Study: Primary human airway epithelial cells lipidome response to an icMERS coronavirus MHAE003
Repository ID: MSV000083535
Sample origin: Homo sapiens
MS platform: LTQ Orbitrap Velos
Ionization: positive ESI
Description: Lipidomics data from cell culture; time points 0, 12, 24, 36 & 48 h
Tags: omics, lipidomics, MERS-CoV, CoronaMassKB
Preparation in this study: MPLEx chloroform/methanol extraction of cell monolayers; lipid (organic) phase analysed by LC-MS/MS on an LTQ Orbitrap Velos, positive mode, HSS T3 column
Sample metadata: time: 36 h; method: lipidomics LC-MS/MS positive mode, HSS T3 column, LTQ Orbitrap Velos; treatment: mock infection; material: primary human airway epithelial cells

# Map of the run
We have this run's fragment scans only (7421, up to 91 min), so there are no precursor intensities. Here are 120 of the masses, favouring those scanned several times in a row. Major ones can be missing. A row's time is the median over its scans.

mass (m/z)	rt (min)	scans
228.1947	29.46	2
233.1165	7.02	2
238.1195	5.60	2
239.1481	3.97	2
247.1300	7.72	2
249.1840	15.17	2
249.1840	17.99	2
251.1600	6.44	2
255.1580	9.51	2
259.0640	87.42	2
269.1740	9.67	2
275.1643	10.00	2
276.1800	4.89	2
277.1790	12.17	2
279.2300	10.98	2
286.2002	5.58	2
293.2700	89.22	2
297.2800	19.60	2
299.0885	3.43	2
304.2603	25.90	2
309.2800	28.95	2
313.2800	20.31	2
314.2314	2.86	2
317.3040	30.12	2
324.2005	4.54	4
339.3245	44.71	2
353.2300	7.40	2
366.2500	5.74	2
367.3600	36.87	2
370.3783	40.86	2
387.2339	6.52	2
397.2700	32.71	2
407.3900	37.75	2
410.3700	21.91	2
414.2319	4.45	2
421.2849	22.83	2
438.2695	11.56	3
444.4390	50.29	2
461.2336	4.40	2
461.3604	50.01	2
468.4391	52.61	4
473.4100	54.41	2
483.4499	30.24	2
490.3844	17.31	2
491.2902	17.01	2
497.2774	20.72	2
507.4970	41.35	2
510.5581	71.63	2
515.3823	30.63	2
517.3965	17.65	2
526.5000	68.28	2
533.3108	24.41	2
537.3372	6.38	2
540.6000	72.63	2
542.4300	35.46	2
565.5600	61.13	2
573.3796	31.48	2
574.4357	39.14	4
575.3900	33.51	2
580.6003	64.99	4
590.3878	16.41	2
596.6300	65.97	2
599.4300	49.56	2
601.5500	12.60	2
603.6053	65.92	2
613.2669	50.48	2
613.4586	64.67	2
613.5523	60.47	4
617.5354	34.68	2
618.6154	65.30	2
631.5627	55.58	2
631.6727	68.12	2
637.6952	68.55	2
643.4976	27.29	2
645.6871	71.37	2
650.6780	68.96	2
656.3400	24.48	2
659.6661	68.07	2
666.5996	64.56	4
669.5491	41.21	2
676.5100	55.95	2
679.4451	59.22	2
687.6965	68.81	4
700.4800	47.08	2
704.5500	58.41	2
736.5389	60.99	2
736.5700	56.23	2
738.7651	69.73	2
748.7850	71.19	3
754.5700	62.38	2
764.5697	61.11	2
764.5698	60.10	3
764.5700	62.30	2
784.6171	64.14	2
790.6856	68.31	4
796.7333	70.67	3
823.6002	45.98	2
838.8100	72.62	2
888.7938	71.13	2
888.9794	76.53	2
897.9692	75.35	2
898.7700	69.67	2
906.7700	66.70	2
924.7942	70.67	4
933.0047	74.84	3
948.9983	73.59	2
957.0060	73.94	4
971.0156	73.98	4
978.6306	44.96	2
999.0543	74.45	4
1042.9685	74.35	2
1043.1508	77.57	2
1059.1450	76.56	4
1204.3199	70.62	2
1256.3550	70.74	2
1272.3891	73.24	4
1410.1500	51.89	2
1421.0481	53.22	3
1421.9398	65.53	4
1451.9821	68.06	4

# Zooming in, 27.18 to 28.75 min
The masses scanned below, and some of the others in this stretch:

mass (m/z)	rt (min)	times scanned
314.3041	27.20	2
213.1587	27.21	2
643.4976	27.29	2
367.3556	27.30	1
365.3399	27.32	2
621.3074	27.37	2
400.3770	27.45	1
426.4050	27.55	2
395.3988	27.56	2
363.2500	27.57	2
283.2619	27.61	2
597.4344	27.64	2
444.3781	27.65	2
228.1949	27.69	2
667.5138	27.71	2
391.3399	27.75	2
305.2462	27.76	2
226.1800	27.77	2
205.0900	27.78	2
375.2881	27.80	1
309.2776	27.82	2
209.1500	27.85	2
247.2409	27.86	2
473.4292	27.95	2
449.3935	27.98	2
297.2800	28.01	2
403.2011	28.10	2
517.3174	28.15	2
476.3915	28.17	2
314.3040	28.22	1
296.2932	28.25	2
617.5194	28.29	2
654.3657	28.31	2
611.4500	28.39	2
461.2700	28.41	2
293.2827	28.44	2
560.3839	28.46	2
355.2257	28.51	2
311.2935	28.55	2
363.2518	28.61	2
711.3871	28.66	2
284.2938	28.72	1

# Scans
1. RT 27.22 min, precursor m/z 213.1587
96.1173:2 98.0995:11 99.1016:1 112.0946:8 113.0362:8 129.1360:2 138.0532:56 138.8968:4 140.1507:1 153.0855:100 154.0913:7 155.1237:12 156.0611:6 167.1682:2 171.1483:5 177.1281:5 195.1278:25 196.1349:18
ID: Tentative composition C11H21N2O2+. Some main peaks are unassigned, so the spectrum may be mixed.

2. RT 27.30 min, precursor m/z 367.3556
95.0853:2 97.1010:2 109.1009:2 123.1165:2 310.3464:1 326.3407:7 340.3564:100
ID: The ion is C24H47O2+. A better scan would help confirm this. Some main peaks are unassigned, so the spectrum may be mixed.

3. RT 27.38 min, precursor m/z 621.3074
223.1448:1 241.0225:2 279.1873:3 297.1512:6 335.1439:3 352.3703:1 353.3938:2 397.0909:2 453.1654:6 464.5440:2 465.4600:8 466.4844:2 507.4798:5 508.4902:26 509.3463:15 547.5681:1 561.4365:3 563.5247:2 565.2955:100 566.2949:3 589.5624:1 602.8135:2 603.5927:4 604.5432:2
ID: Tentative composition C33H51O7P2+. A better scan would help confirm this. Some main peaks are unassigned, so the spectrum may be mixed.

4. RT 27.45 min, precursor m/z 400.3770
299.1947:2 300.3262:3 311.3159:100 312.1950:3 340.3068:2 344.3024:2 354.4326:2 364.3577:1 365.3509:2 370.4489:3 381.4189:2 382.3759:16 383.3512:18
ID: The ion is C24H50NO3+.
Fragment ions:
- 383.3512 C24H47O3+ loss of NH3

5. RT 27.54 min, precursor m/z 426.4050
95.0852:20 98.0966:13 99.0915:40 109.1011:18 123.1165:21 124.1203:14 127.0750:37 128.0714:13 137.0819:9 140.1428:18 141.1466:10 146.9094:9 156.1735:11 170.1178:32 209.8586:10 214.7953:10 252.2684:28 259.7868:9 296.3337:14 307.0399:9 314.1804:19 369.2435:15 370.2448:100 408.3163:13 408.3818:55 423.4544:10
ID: Small ions: 170.1178 C9H16NO2+, 156.1735 C10H22N+, 140.1428 C9H18N+, 123.1165 C9H15+, 109.1011 C8H13+, 99.0915 C5H11N2+, 98.0966 C6H12N+, 95.0852 C7H11+.

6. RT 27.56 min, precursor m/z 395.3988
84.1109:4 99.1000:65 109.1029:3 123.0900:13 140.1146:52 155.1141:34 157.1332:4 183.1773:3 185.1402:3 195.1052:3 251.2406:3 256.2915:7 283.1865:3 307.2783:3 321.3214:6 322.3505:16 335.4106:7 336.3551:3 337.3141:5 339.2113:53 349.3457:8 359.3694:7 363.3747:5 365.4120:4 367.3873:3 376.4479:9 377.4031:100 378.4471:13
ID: Tentative composition C25H51N2O+. A better scan would help confirm this. Some main peaks are unassigned, so the spectrum may be mixed.

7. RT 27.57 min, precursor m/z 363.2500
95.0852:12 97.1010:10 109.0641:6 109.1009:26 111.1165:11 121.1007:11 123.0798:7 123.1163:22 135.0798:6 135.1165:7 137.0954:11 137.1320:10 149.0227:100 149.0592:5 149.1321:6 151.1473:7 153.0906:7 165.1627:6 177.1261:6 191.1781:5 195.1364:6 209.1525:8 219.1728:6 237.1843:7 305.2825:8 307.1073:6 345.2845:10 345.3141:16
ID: Likely formula C22H34O4 ([M+H]+, ion C22H35O4+).
Fragment ions:
- 95.0852 C7H11+
- 97.1010 C7H13+
- 109.0641 C7H9O+
- 109.1009 C8H13+
- 111.1165 C8H15+
- 121.1007 C9H13+
- 123.0798 C8H11O+
- 123.1163 C9H15+
- 135.0798 C9H11O+
- 135.1165 C10H15+
- 137.0954 C9H13O+
- 137.1320 C10H17+
- 149.0227 C8H5O3+
- 149.0592 C9H9O2+
- 149.1321 C11H17+
- 151.1473 C11H19+
- 153.0906 C9H13O2+
- 165.1627 C12H21+
- 177.1261 C12H17O+
- 191.1781 C14H23+
- 195.1364 C12H19O2+
- 209.1525 C13H21O2+
- 219.1728 C15H23O+
- 237.1843 C15H25O2+

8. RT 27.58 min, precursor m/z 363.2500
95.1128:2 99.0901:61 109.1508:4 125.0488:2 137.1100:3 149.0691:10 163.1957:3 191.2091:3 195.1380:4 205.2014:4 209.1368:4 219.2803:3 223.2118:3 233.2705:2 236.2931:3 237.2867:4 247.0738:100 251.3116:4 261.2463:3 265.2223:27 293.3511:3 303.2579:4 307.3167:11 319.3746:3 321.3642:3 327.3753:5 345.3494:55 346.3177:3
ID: The ion is C22H35O4+. A better scan would help confirm this. Some main peaks are unassigned, so the spectrum may be mixed.

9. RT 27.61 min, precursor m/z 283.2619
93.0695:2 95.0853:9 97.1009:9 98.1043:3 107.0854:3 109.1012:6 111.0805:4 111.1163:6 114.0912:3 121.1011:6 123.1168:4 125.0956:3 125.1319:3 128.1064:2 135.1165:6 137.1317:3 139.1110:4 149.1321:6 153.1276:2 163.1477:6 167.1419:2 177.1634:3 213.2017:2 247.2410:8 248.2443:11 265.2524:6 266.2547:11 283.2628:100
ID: Likely formula C18H34O2 ([M+H]+, ion C18H35O2+).
Fragment ions:
- 93.0695 C7H9+
- 95.0853 C7H11+
- 97.1009 C7H13+
- 107.0854 C8H11+
- 109.1012 C8H13+
- 111.0805 C7H11O+
- 111.1163 C8H15+
- 121.1011 C9H13+
- 123.1168 C9H15+
- 125.0956 C8H13O+
- 125.1319 C9H17+
- 135.1165 C10H15+
- 137.1317 C10H17+
- 139.1110 C9H15O+
- 149.1321 C11H17+
- 153.1276 C10H17O+
- 167.1419 C11H19O+
- 247.2410 C18H31+ loss of 2 H2O
- 265.2524 C18H33O+ loss of H2O
- 283.2628 C18H35O2+ precursor

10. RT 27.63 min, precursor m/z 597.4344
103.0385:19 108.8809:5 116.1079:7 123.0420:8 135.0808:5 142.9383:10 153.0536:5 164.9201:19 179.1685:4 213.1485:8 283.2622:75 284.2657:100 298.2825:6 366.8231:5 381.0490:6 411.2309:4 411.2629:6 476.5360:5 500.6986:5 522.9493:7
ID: Tentative composition C34H61O8+. Some main peaks are unassigned, so the spectrum may be mixed.

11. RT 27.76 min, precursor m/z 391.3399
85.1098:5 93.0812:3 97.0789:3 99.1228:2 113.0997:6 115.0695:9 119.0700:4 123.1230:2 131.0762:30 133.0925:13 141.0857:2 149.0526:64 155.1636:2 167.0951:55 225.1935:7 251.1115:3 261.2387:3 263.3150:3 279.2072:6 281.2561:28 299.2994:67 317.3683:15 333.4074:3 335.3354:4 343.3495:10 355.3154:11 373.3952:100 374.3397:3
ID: The ion is C22H47O5+. A better scan would help confirm this. Some main peaks are unassigned, so the spectrum may be mixed.

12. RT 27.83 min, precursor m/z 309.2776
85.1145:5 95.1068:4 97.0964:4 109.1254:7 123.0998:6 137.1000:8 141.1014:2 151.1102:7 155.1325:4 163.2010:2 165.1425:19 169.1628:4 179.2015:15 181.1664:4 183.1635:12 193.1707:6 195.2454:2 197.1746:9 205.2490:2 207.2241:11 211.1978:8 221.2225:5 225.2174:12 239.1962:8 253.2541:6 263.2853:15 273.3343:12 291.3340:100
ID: Tentative composition C20H37O2+. Some main peaks are unassigned, so the spectrum may be mixed.

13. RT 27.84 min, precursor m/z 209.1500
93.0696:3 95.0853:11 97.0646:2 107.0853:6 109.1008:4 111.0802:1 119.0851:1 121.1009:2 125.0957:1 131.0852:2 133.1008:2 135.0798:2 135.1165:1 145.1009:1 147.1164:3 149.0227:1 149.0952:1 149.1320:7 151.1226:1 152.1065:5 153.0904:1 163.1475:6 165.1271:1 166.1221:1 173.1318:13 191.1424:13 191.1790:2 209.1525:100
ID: The ion is C13H21O2+.
Fragment ions:
- 93.0696 C7H9+
- 95.0853 C7H11+
- 97.0646 C6H9O+
- 107.0853 C8H11+
- 109.1008 C8H13+
- 111.0802 C7H11O+ loss of C6H10O
- 119.0851 C9H11+ loss of C4H10O2
- 121.1009 C9H13+ loss of C4H8O2
- 125.0957 C8H13O+ loss of C5H8O
- 131.0852 C10H11+
- 133.1008 C10H13+ loss of C3H8O2
- 135.0798 C9H11O+ loss of C4H10O
- 135.1165 C10H15+ loss of C3H6O2
- 145.1009 C11H13+
- 147.1164 C11H15+ loss of C2H6O2
- 149.0952 C10H13O+ loss of C3H8O
- 149.1320 C11H17+ loss of C2H4O2
- 153.0904 C9H13O2+ loss of C4H8
- 163.1475 C12H19+ loss of CH2O2
- 165.1271 C11H17O+ loss of C2H4O
- 173.1318 C13H17+ loss of 2 H2O
- 191.1424 C13H19O+ loss of H2O
- 209.1525 C13H21O2+ precursor

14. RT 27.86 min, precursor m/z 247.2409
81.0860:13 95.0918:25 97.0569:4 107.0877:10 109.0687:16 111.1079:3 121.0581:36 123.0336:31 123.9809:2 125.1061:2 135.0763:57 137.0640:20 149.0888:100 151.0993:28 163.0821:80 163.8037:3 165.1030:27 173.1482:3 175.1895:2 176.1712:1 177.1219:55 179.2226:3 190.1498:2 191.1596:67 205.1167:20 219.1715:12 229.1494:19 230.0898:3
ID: The ion is C18H31+. A better scan would help confirm this. Some main peaks are unassigned, so the spectrum may be mixed.

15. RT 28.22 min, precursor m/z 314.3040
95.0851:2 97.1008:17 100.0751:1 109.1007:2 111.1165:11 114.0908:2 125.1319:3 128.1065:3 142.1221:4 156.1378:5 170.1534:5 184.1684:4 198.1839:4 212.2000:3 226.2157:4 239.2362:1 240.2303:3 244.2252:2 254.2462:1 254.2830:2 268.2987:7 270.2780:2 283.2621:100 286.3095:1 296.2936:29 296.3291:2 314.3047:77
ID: Likely formula C19H39NO2 ([M+H]+, ion C19H40NO2+).
Fragment ions:
- 97.1008 C7H13+
- 111.1165 C8H15+
- 156.1378 C9H18NO+
- 170.1534 C10H20NO+
- 184.1684 C11H22NO+
- 226.2157 C14H28NO+ loss of C5H12O
- 268.2987 C18H38N+ loss of CH2O2
- 283.2621 C18H35O2+ loss of CH5N
- 296.2936 C19H38NO+ loss of H2O
- 314.3047 C19H40NO2+ precursor

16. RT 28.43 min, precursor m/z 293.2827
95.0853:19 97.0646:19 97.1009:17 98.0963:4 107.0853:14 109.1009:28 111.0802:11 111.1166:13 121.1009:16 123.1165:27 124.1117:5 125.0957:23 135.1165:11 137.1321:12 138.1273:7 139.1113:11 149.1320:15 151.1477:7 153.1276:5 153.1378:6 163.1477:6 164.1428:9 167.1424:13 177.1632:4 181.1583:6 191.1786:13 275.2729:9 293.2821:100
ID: The ion is C20H37O+.
Fragment ions:
- 95.0853 C7H11+
- 97.0646 C6H9O+
- 97.1009 C7H13+
- 107.0853 C8H11+
- 109.1009 C8H13+
- 111.0802 C7H11O+
- 111.1166 C8H15+
- 121.1009 C9H13+
- 123.1165 C9H15+
- 125.0957 C8H13O+
- 135.1165 C10H15+
- 137.1321 C10H17+
- 139.1113 C9H15O+
- 149.1320 C11H17+
- 151.1477 C11H19+
- 153.1276 C10H17O+
- 163.1477 C12H19+
- 167.1424 C11H19O+
- 177.1632 C13H21+
- 181.1583 C12H21O+
- 191.1786 C14H23+
- 275.2729 C20H35+ loss of H2O
- 293.2821 C20H37O+ precursor

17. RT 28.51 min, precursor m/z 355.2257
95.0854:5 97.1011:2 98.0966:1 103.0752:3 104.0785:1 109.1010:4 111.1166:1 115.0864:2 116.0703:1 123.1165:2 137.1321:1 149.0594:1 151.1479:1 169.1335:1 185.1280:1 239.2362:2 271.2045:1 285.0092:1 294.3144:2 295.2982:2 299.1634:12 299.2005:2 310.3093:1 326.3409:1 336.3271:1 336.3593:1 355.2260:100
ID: Tentative composition C23H31O3+.
Fragment ions:
- 95.0854 C7H11+
- 97.1011 C7H13+
- 103.0752 C5H11O2+
- 109.1010 C8H13+
- 111.1166 C8H15+
- 123.1165 C9H15+
- 137.1321 C10H17+
- 149.0594 C9H9O2+
- 151.1479 C11H19+
- 271.2045 C19H27O+ loss of C4H4O2
- 299.1634 C19H23O3+ loss of C4H8
- 299.2005 C20H27O2+ loss of C3H4O
- 355.2260 C23H31O3+ precursor

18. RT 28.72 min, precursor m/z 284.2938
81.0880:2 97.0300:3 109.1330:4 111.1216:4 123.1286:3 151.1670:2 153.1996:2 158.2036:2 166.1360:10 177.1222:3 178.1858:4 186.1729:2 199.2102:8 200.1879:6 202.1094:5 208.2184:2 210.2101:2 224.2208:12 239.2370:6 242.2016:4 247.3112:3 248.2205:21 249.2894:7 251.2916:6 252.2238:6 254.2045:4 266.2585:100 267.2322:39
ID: The ion is C18H38NO+.
Fragment ions:
- 239.2370 C16H31O+ loss of C2H7N

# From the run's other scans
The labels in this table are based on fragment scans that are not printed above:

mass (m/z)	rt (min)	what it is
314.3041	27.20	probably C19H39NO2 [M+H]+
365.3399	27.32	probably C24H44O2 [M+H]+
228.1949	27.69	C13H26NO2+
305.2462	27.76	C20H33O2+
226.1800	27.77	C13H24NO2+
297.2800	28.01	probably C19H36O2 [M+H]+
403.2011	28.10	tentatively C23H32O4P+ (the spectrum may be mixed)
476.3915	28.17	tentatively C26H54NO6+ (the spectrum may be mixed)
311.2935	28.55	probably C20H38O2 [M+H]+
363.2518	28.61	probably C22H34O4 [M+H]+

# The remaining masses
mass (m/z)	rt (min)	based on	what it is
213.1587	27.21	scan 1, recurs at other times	tentatively C11H21N2O2+ (the spectrum may be mixed) (perhaps background, or a peak's tail)
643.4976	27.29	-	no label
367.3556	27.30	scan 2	probably C24H47O2+ (the spectrum may be mixed)
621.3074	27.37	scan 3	tentatively C33H51O7P2+ (the spectrum may be mixed)
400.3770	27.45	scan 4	C24H50NO3+
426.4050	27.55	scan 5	no label
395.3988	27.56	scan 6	tentatively C25H51N2O+ (the spectrum may be mixed)
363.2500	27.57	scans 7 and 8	probably C22H34O4 [M+H]+
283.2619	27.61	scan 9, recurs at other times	probably C18H34O2 [M+H]+ (perhaps background, or a peak's tail)
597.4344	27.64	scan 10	tentatively C34H61O8+ (the spectrum may be mixed)
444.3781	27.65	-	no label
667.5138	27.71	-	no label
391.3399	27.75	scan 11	probably C22H47O5+ (the spectrum may be mixed)
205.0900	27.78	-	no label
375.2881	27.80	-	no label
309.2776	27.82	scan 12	tentatively C20H37O2+ (the spectrum may be mixed)
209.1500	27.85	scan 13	C13H21O2+
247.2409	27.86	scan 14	probably C18H31+ (the spectrum may be mixed)
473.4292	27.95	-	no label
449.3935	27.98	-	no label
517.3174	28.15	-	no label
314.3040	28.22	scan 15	probably C19H39NO2 [M+H]+
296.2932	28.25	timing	probably [M+H-H2O]+ of the molecule that gives 314.3040 (C19H39NO2)
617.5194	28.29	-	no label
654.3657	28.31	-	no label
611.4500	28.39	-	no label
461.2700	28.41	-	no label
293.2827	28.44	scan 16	C20H37O+
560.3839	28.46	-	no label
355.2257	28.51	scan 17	tentatively C23H31O3+
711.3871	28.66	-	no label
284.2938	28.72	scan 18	C18H38NO+

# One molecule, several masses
- At 28.22 min, 2 masses probably come from one molecule, C19H39NO2: 314.3040 [M+H]+ and 296.2932 [M+H-H2O]+.